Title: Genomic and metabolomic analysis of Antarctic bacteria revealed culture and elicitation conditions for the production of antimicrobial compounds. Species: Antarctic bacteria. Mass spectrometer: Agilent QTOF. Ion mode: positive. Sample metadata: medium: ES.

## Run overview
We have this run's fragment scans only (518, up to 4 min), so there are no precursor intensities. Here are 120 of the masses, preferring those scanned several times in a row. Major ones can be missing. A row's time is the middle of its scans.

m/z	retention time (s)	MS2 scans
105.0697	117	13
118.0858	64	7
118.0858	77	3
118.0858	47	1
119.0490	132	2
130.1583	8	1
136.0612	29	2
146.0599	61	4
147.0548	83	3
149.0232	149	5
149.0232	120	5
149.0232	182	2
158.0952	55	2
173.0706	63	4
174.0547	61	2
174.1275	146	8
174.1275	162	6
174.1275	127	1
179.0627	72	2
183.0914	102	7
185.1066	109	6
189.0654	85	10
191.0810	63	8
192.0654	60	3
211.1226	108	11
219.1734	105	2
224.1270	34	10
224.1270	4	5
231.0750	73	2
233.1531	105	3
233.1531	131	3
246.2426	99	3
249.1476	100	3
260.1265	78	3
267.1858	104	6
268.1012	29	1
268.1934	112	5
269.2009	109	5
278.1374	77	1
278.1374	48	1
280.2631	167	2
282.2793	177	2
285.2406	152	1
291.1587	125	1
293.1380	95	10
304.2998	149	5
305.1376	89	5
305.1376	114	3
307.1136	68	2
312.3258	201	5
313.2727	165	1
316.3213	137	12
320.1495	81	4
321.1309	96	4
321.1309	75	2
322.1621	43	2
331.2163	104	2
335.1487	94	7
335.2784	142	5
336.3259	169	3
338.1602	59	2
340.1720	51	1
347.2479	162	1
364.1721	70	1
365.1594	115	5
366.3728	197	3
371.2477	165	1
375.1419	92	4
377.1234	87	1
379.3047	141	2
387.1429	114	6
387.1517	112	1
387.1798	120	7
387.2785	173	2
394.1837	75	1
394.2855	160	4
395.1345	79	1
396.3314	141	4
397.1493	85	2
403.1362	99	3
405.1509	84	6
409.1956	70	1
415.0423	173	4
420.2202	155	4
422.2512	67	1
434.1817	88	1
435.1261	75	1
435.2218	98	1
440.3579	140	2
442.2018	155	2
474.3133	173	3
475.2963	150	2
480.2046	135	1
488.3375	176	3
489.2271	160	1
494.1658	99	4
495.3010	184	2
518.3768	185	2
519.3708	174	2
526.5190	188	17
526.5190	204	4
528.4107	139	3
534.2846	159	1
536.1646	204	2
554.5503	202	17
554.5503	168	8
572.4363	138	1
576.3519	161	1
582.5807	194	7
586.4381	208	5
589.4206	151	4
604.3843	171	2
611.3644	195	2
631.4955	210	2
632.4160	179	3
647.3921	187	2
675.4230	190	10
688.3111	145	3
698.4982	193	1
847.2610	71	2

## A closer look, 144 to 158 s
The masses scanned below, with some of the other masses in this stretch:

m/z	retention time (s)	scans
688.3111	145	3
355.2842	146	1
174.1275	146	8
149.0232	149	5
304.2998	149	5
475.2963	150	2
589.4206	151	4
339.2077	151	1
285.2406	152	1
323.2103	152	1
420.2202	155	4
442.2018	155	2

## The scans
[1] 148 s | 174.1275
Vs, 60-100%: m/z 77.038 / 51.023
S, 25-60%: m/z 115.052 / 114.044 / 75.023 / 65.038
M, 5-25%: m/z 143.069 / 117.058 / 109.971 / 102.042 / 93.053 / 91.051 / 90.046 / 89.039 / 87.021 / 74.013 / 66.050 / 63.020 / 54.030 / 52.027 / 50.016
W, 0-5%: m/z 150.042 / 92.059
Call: The ion is C12H16N+. This scan alone may not settle the call.
Assigned peaks: 51.023 C4H3+; 65.038 C5H5+; 77.038 C6H5+ (loss of C6H11N); 89.039 C7H5+ (loss of C5H11N)

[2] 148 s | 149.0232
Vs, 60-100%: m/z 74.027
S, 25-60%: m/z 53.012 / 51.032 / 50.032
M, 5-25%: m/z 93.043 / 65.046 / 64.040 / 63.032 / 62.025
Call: Tentative composition C8H5O3+. Some main peaks are unassigned, so the spectrum may be mixed.

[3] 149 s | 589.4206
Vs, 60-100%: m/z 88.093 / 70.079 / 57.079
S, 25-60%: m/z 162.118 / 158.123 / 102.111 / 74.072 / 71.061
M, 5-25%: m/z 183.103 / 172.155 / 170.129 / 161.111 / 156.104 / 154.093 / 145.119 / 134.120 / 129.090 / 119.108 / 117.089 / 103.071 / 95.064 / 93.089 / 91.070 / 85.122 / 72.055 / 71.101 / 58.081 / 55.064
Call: Low-mass fragments fit 74.072 C2H8N3+, 71.061 C3H7N2+. Formula: undetermined. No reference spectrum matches.

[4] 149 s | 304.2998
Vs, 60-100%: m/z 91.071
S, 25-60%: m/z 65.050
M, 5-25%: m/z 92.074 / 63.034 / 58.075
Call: The ion is C21H38N+. Some main peaks are unassigned, so the spectrum may be mixed.

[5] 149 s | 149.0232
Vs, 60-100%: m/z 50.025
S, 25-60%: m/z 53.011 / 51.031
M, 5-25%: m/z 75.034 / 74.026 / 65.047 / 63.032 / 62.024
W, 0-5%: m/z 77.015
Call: Tentative composition C8H5O3+. Some main peaks are unassigned, so the spectrum may be mixed.

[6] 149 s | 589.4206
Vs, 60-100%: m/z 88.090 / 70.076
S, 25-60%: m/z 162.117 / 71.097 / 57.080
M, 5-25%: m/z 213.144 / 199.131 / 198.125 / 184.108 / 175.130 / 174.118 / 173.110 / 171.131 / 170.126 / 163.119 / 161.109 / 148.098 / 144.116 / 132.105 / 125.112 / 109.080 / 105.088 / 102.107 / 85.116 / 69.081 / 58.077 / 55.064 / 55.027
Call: Low-mass fragments fit 55.027 C2H3N2+. Formula: undetermined. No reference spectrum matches.

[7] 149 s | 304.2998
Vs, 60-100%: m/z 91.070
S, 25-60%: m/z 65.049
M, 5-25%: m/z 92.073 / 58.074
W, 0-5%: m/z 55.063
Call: The ion is C21H38N+. Some main peaks are unassigned, so the spectrum may be mixed.

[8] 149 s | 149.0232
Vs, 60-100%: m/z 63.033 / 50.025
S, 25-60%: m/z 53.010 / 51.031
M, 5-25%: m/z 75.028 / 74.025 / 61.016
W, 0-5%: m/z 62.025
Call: Tentative composition C8H5O3+. Some main peaks are unassigned, so the spectrum may be mixed.

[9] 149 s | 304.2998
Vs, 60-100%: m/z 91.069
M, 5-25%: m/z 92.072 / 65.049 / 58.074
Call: The ion is C21H38N+. Some main peaks are unassigned, so the spectrum may be mixed.

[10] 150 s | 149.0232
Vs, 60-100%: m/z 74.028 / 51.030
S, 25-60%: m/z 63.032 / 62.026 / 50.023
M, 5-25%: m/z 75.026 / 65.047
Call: Tentative composition C8H5O3+. Some main peaks are unassigned, so the spectrum may be mixed.

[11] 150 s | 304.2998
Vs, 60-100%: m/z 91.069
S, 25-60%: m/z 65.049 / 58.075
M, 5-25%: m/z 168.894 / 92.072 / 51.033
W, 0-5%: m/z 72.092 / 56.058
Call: The ion is C21H38N+. Some main peaks are unassigned, so the spectrum may be mixed.

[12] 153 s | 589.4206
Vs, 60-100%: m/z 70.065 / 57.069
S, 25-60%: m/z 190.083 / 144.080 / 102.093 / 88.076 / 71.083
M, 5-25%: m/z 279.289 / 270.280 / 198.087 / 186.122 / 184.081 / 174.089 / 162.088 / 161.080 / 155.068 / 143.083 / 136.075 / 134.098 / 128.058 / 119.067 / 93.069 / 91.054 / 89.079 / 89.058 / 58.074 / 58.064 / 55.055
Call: Low-mass fragments fit 91.054 C7H7+, 89.058 C4H9O2+, 88.076 C4H10NO+, 70.065 C4H8N+, 58.064 C3H8N+, 57.069 C4H9+, 55.055 C4H7+. Often a marker: 91.054 (benzyl or tropylium), 70.065 (proline immonium); isomers are possible. Formula: undetermined. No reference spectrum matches.

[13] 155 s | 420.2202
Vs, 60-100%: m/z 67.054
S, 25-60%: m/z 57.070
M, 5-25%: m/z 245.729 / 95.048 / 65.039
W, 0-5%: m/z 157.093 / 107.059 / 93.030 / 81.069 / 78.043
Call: Low-mass fragments fit 65.039 C5H5+, 57.070 C4H9+. Formula: undetermined. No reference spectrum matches.

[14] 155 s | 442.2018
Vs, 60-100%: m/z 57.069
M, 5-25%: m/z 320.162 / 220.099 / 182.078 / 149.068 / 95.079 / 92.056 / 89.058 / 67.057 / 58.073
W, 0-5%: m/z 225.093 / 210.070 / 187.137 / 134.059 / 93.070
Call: Low-mass fragments fit 89.058 C4H9O2+, 57.069 C4H9+. Candidate ion formulas, none certain: C25H32NO4S+ 0.12. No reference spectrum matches.

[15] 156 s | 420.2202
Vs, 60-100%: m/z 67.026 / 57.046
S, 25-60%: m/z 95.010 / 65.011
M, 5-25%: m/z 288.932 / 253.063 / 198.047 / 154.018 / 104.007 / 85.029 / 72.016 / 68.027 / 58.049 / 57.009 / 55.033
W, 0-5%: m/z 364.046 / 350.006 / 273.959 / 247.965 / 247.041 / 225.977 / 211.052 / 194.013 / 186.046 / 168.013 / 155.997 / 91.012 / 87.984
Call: Low-mass fragments fit 85.029 C4H5O2+, 57.046 C2H5N2+. Formula: undetermined. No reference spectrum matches.

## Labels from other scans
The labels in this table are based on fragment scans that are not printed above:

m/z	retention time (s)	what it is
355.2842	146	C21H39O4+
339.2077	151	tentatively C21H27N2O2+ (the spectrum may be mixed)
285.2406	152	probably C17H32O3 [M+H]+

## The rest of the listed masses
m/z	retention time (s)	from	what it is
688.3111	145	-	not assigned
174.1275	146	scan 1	probably C12H16N+
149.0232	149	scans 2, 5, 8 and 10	tentatively C8H5O3+ (the spectrum may be mixed)
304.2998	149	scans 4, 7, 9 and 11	probably C21H38N+ (the spectrum may be mixed)
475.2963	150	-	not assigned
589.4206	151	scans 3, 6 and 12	not assigned
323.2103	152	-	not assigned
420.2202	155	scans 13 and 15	not assigned
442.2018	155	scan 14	not assigned